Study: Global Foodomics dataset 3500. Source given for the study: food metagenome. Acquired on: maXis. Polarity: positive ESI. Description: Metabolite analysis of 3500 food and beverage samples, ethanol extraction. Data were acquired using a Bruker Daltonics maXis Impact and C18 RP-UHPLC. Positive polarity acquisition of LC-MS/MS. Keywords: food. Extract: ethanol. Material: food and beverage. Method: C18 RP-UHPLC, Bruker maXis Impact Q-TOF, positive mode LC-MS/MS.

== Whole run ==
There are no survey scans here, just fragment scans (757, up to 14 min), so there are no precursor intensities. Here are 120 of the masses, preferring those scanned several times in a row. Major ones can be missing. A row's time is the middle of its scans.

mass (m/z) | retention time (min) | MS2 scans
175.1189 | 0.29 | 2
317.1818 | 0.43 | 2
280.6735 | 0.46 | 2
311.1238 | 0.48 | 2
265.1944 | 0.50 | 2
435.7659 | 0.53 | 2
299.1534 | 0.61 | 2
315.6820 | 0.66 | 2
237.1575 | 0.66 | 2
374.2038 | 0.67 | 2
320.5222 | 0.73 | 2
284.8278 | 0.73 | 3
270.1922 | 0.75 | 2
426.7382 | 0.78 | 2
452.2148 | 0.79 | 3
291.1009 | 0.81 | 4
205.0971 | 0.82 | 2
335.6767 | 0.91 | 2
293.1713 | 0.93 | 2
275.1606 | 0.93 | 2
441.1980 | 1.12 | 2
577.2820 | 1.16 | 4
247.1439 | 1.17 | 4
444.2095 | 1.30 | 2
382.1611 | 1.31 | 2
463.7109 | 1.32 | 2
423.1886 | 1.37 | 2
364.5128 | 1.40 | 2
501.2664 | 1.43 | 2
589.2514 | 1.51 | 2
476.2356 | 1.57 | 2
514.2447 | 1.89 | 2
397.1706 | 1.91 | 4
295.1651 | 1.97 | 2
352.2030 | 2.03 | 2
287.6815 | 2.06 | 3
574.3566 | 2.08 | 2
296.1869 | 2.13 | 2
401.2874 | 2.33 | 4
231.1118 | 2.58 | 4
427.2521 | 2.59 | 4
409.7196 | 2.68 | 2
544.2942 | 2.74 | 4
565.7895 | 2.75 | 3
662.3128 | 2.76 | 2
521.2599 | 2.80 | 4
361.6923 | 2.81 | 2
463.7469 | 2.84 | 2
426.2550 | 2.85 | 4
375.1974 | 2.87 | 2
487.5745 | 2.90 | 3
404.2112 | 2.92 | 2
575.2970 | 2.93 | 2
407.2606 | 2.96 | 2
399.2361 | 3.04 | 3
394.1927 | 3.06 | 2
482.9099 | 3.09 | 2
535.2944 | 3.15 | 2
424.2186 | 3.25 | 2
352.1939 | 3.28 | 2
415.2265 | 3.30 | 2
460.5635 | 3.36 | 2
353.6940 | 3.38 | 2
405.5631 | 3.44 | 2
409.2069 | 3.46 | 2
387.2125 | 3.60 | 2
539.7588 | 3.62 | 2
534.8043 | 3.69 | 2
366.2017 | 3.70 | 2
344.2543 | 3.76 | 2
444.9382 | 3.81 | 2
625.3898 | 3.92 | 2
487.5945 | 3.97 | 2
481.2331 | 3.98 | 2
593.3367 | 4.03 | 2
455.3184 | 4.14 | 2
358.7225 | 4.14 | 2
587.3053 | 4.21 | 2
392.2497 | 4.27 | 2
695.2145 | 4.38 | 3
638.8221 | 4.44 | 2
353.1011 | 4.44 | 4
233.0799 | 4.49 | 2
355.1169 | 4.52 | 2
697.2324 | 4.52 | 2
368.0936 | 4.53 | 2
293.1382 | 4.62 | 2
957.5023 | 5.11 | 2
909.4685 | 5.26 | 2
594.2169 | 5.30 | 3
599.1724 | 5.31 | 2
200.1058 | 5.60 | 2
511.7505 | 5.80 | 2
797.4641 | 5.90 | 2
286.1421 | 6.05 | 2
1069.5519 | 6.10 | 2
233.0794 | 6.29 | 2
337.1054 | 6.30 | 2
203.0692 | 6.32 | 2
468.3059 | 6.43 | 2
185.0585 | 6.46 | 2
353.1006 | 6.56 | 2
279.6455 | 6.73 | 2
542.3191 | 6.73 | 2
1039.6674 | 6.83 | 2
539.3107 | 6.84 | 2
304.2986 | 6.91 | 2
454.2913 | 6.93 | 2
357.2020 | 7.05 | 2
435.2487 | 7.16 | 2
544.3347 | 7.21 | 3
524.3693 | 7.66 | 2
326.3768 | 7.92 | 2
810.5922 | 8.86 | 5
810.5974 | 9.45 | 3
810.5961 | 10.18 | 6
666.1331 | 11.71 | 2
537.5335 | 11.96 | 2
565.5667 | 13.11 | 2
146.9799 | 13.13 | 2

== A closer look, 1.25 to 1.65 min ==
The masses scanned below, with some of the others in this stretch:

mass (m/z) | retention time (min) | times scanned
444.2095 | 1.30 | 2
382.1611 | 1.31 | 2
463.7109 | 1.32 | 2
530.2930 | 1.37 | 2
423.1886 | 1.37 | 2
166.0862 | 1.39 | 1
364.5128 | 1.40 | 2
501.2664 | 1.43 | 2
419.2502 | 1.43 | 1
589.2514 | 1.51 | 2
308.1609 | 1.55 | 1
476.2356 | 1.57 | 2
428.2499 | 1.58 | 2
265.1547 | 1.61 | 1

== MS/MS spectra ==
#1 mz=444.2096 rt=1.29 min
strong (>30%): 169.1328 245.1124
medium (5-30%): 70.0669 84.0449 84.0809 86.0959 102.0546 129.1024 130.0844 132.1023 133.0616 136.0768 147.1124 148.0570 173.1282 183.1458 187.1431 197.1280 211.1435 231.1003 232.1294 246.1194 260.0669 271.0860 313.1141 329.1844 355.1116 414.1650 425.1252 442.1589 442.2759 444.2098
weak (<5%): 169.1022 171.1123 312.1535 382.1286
Fragments with one fitting formula: 102.0546 C4H8NO2+, 86.0959 C5H12N+, 84.0809 C5H10N+, 84.0449 C4H6NO+. Formula: undetermined. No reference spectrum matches.

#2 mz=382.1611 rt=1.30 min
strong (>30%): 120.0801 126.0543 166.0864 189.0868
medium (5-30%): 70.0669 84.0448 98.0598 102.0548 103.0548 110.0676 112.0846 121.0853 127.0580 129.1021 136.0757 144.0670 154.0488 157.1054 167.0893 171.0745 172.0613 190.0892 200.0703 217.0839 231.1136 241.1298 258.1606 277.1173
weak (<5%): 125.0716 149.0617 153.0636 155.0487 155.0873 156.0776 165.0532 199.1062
Likely formula C17H23N3O7 ([M+H]+, ion C17H24N3O7+). Estimated probability 0.97.
Peaks:
  m/z 70.0669 C4H8N+
  m/z 84.0448 C4H6NO+
  m/z 98.0598 C5H8NO+
  m/z 102.0548 C4H8NO2+
  m/z 103.0548 C8H7+
  m/z 126.0543 C6H8NO2+
  m/z 136.0757 C8H10NO+
  m/z 144.0670 C6H10NO3+
  m/z 154.0488 C7H8NO3+
  m/z 156.0776 C6H10N3O2+
  m/z 165.0532 C9H9O3+
  m/z 166.0864 C9H12NO2+
  m/z 171.0745 C7H11N2O3+
  m/z 172.0613 C7H10NO4+
  m/z 189.0868 C7H13N2O4+
  m/z 200.0703 C12H10NO2+
  m/z 231.1136 C13H15N2O2+
  m/z 258.1606 C15H20N3O+
  m/z 277.1173 C14H17N2O4+
Candidates for C17H23N3O7 [M+H]+, with the chance of each:
  Ser-Glu-Phe, NC(CO)C(=O)NC(CCC(=O)O)C(=O)NC(Cc1ccccc1)C(=O)O: 46%
  Glu-Ser-Phe, NC(CCC(=O)O)C(=O)NC(CO)C(=O)NC(Cc1ccccc1)C(=O)O: 4%
  Phe-Glu-Ser, NC(Cc1ccccc1)C(=O)NC(CCC(=O)O)C(=O)NC(CO)C(=O)O: 3%
  other: 47%

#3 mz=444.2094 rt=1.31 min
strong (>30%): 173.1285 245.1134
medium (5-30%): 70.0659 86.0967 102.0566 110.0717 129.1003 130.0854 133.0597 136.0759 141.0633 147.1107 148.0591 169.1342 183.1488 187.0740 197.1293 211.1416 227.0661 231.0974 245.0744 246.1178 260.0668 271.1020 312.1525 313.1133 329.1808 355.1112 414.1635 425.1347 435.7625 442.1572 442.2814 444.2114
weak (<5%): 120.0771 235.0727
Fragments with one fitting formula: 147.1107 C6H15N2O2+, 102.0566 C4H8NO2+, 86.0967 C5H12N+, 70.0659 C4H8N+. Formula: undetermined. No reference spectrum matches.

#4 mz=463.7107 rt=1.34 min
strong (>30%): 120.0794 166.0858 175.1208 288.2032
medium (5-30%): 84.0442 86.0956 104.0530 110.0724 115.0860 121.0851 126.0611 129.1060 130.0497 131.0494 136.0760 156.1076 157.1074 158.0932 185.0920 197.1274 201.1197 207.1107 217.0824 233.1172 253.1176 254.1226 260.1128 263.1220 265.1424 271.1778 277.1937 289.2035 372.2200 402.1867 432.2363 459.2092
Fragments with one fitting formula: 115.0860 C5H11N2O+, 86.0956 C5H12N+. Often a marker: 86.0956 (leucine or isoleucine immonium); isomers are possible. Formula: undetermined. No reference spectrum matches.

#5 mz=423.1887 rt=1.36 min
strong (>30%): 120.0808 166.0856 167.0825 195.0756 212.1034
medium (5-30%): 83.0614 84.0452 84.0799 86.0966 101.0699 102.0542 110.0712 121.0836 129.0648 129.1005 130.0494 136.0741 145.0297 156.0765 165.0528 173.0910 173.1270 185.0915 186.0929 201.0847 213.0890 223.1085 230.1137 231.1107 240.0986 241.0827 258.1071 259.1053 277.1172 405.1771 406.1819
Ion formula probably C19H27N4O7+. This ion alone may not settle the call. Estimated probability 0.72.
Peaks:
  m/z 83.0614 C4H7N2+
  m/z 84.0452 C4H6NO+
  m/z 84.0799 C5H10N+
  m/z 86.0966 C5H12N+
  m/z 101.0699 C4H9N2O+
  m/z 102.0542 C4H8NO2+
  m/z 110.0712 C5H8N3+
  m/z 129.0648 C5H9N2O2+
  m/z 130.0494 C5H8NO3+
  m/z 145.0297 C9H5O2+
  m/z 156.0765 C6H10N3O2+
  m/z 166.0856 C9H12NO2+
  m/z 167.0825 C8H11N2O2+
  m/z 173.0910 C7H13N2O3+
  m/z 173.1270 C8H17N2O2+
  m/z 185.0915 C8H13N2O3+
  m/z 186.0929 C12H12NO+
  m/z 195.0756 C9H11N2O3+
  m/z 212.1034 C9H14N3O3+
  m/z 223.1085 C11H15N2O3+
  m/z 230.1137 C9H16N3O4+
  m/z 258.1071 C10H16N3O5+
  m/z 277.1172 C14H17N2O4+
  m/z 405.1771 C19H25N4O6+ (loss of H2O)

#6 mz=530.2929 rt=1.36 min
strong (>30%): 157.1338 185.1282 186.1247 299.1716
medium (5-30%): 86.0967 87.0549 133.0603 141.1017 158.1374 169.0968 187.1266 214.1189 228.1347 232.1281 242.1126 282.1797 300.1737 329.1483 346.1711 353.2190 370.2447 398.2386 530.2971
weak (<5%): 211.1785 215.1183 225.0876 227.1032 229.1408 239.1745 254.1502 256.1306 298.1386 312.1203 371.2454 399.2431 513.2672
Likely formula C22H39N7O8 ([M+H]+, ion C22H40N7O8+). A better scan would help confirm this. Estimated probability 0.71.
Peaks:
  m/z 86.0967 C5H12N+
  m/z 87.0549 C3H7N2O+
  m/z 133.0603 C4H9N2O3+
  m/z 141.1017 C7H13N2O+
  m/z 157.1338 C8H17N2O+
  m/z 169.0968 C8H13N2O2+
  m/z 185.1282 C9H17N2O2+
  m/z 214.1189 C9H16N3O3+
  m/z 215.1183 C13H15N2O+
  m/z 228.1347 C10H18N3O3+
  m/z 239.1745 C13H23N2O2+
  m/z 254.1502 C12H20N3O3+
  m/z 312.1203 C13H18N3O6+
  m/z 329.1483 C13H21N4O6+
  m/z 513.2672 C22H37N6O8+ (loss of NH3)
  m/z 530.2971 C22H40N7O8+ (precursor)
Candidates for C22H39N7O8 [M+H]+, with the chance of each:
  CCC(C)C(N)C(=O)NCC(=O)NC(C(=O)NC(CC(N)=O)C(=O)NC(CCC(N)=O)C(=O)O)C(C)C: 10%
  other: 90%

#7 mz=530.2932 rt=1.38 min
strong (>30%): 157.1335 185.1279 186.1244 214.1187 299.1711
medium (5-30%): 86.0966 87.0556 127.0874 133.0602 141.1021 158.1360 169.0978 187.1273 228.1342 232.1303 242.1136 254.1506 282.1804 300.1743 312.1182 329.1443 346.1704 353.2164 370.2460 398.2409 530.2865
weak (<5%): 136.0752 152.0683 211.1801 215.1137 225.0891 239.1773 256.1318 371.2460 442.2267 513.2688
Likely formula C22H39N7O8 ([M+H]+, ion C22H40N7O8+). A better scan would help confirm this. Estimated probability 0.77.
Peaks:
  m/z 86.0966 C5H12N+
  m/z 87.0556 C3H7N2O+
  m/z 127.0874 C6H11N2O+
  m/z 133.0602 C4H9N2O3+
  m/z 141.1021 C7H13N2O+
  m/z 157.1335 C8H17N2O+
  m/z 169.0978 C8H13N2O2+
  m/z 185.1279 C9H17N2O2+
  m/z 186.1244 C8H16N3O2+
  m/z 214.1187 C9H16N3O3+
  m/z 215.1137 C8H15N4O3+
  m/z 228.1342 C10H18N3O3+
  m/z 282.1804 C14H24N3O3+
  m/z 312.1182 C13H18N3O6+
  m/z 398.2409 C18H32N5O5+
  m/z 513.2688 C22H37N6O8+ (loss of NH3)
  m/z 530.2865 C22H40N7O8+ (precursor)
Candidates for C22H39N7O8 [M+H]+, with the chance of each:
  CCC(C)C(N)C(=O)NCC(=O)NC(C(=O)NC(CC(N)=O)C(=O)NC(CCC(N)=O)C(=O)O)C(C)C: 10%
  other: 90%

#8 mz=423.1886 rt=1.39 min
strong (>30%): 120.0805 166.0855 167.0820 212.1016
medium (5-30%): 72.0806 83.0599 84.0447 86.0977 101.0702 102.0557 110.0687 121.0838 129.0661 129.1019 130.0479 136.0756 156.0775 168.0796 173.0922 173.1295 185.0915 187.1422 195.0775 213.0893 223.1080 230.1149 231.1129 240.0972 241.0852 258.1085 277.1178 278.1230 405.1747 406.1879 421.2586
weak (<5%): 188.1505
Ion formula probably C19H27N4O7+. This ion alone may not settle the call. Estimated probability 0.76.
Peaks:
  m/z 72.0806 C4H10N+
  m/z 83.0599 C4H7N2+
  m/z 84.0447 C4H6NO+
  m/z 86.0977 C5H12N+
  m/z 101.0702 C4H9N2O+
  m/z 102.0557 C4H8NO2+
  m/z 129.0661 C5H9N2O2+
  m/z 136.0756 C8H10NO+
  m/z 156.0775 C6H10N3O2+
  m/z 166.0855 C9H12NO2+
  m/z 167.0820 C8H11N2O2+
  m/z 168.0796 C12H10N+
  m/z 173.0922 C7H13N2O3+
  m/z 173.1295 C8H17N2O2+
  m/z 185.0915 C8H13N2O3+
  m/z 187.1422 C9H19N2O2+
  m/z 195.0775 C9H11N2O3+
  m/z 212.1016 C9H14N3O3+
  m/z 213.0893 C14H13O2+
  m/z 223.1080 C11H15N2O3+
  m/z 231.1129 C13H15N2O2+
  m/z 240.0972 C10H14N3O4+
  m/z 241.0852 C15H13O3+
  m/z 258.1085 C10H16N3O5+
  m/z 277.1178 C14H17N2O4+
  m/z 405.1747 C19H25N4O6+ (loss of H2O)

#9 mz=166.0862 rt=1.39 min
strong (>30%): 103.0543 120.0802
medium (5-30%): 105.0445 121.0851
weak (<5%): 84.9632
C9H11NO2, seen as [M+H]+; assigned to Phenylalanine, NC(Cc1ccccc1)C(=O)O. Estimated probability 0.93. Likely class: Carboxylic acids and derivatives.
Peaks:
  m/z 103.0543 C8H7+ (loss of CH5NO2)
Candidates for C9H11NO2 [M+H]+, with the chance of each:
  Phenylalanine, NC(Cc1ccccc1)C(=O)O: 93%
  other: 7%

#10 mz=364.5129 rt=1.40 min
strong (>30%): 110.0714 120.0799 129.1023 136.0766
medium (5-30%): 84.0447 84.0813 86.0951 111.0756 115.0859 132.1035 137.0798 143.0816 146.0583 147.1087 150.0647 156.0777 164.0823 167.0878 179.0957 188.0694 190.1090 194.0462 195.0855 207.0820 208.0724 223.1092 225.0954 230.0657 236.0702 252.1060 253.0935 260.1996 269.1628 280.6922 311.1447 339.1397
Fragments with one fitting formula: 115.0859 C5H11N2O+, 86.0951 C5H12N+, 84.0813 C5H10N+, 84.0447 C4H6NO+. Formula: undetermined. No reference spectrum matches.

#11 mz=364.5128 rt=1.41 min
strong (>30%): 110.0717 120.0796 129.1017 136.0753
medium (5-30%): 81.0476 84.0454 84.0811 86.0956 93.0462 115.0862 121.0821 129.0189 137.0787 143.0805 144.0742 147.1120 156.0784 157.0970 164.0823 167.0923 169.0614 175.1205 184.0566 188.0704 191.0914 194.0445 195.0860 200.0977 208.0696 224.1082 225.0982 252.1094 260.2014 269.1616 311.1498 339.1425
Fragments with one fitting formula: 115.0862 C5H11N2O+, 86.0956 C5H12N+, 84.0811 C5H10N+, 84.0454 C4H6NO+. Often a marker: 84.0811 (lysine or pipecolate immonium); isomers are possible. Formula: undetermined. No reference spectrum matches.

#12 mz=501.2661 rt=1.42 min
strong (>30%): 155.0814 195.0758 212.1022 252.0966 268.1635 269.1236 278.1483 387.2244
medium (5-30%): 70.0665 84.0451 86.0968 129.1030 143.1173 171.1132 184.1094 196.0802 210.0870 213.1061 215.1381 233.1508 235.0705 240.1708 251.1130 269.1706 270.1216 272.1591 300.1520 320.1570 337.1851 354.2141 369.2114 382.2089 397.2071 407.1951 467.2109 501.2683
Fragments with one fitting formula: 86.0968 C5H12N+, 84.0451 C4H6NO+, 70.0665 C4H8N+. Often a marker: 86.0968 (leucine or isoleucine immonium); isomers are possible. Formula: undetermined. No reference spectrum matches.

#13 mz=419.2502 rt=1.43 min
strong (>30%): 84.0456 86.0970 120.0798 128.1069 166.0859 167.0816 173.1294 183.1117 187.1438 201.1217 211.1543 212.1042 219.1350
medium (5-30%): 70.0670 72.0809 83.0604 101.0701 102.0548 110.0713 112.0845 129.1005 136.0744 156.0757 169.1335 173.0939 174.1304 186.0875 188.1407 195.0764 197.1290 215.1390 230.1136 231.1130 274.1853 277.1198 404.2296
Fragments with one fitting formula: 102.0548 C4H8NO2+, 101.0701 C4H9N2O+, 86.0970 C5H12N+, 84.0456 C4H6NO+, 72.0809 C4H10N+. Often a marker: 86.0970 (leucine or isoleucine immonium), 84.0456 (glutamate or glutamine fragment); isomers are possible. Formula: undetermined. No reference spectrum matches.

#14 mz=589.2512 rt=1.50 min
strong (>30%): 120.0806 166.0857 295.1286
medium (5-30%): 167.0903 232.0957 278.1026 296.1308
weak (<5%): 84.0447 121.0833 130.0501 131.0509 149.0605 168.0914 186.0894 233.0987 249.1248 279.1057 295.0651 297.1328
Ion formula C28H37N4O10+; adduct and structure open. Estimated probability 1.00. Likely class: Carboxylic acids and derivatives.
Peaks:
  m/z 149.0605 C9H9O2+
  m/z 166.0857 C9H12NO2+
  m/z 232.0957 C13H14NO3+
  m/z 278.1026 C14H16NO5+
  m/z 295.1286 C14H19N2O5+

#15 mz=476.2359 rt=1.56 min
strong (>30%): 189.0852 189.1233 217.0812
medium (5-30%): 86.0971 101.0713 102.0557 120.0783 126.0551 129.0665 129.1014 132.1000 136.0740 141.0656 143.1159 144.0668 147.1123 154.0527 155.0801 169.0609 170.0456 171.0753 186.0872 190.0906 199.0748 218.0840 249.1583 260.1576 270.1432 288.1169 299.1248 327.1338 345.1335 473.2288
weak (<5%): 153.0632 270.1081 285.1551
Fragments with one fitting formula: 102.0557 C4H8NO2+, 101.0713 C4H9N2O+, 86.0971 C5H12N+. Often a marker: 86.0971 (leucine or isoleucine immonium); isomers are possible. Tentative formulas, best first: C24H34N3O7+, score 0.19. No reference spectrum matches.

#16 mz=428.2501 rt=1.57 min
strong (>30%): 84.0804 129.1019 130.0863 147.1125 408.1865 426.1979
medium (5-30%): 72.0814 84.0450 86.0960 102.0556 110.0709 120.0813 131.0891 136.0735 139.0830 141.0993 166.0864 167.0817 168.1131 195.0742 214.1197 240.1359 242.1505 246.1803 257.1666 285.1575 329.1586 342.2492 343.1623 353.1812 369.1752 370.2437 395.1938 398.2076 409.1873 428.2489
Fragments with one fitting formula: 102.0556 C4H8NO2+, 86.0960 C5H12N+, 84.0804 C5H10N+, 84.0450 C4H6NO+, 72.0814 C4H10N+. Often a marker: 86.0960 (leucine or isoleucine immonium), 84.0804 (lysine or pipecolate immonium); isomers are possible. Formula: undetermined. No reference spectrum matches.

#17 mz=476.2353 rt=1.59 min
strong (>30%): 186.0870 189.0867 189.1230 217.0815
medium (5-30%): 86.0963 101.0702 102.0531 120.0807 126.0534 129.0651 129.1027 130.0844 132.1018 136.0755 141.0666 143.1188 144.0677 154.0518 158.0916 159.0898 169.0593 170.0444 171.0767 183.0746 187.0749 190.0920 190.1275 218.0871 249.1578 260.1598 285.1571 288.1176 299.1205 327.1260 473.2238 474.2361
Fragments with one fitting formula: 102.0531 C4H8NO2+, 101.0702 C4H9N2O+, 86.0963 C5H12N+. Formula: undetermined. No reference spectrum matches.

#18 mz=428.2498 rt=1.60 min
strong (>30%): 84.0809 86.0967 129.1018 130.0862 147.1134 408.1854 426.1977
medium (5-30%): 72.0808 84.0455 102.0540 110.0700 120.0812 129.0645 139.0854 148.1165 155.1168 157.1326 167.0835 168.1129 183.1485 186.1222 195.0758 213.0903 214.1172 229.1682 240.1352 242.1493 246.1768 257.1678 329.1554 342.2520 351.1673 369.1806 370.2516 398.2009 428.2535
Fragments with one fitting formula: 102.0540 C4H8NO2+, 86.0967 C5H12N+, 84.0809 C5H10N+, 84.0455 C4H6NO+, 72.0808 C4H10N+. Often a marker: 86.0967 (leucine or isoleucine immonium), 84.0809 (lysine or pipecolate immonium); isomers are possible. Formula: undetermined. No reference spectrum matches.

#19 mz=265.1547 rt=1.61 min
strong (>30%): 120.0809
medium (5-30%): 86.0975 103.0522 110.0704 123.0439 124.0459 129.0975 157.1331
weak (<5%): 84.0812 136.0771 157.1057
[M+H]+ of C14H20N2O3; probably Phenylalanylvaline, CC(C)C(NC(=O)C(N)Cc1ccccc1)C(=O)O or a near isomer. Estimated probability 0.89. Likely class: Carboxylic acids and derivatives.
Peaks:
  m/z 86.0975 C5H12N+
  m/z 103.0522 C8H7+
  m/z 123.0439 C7H7O2+
  m/z 136.0771 C8H10NO+
  m/z 157.1331 C8H17N2O+

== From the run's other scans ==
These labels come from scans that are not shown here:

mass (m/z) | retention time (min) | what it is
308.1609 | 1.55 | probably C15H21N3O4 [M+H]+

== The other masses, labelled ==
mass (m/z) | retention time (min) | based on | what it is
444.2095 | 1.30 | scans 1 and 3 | unknown
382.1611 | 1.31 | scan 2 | probably C17H23N3O7 [M+H]+
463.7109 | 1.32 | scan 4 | unknown
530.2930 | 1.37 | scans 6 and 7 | probably C22H39N7O8 [M+H]+
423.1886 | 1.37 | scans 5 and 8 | tentatively C19H27N4O7+
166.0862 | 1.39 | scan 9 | Phenylalanine, C9H11NO2 [M+H]+
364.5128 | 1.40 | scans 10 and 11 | unknown
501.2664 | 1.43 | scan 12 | unknown
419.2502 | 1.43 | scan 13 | unknown
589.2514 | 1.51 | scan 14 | C28H37N4O10+
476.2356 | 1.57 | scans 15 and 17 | unknown
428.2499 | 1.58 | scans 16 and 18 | unknown
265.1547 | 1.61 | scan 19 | likely Phenylalanylvaline or an isomer, C14H20N2O3 [M+H]+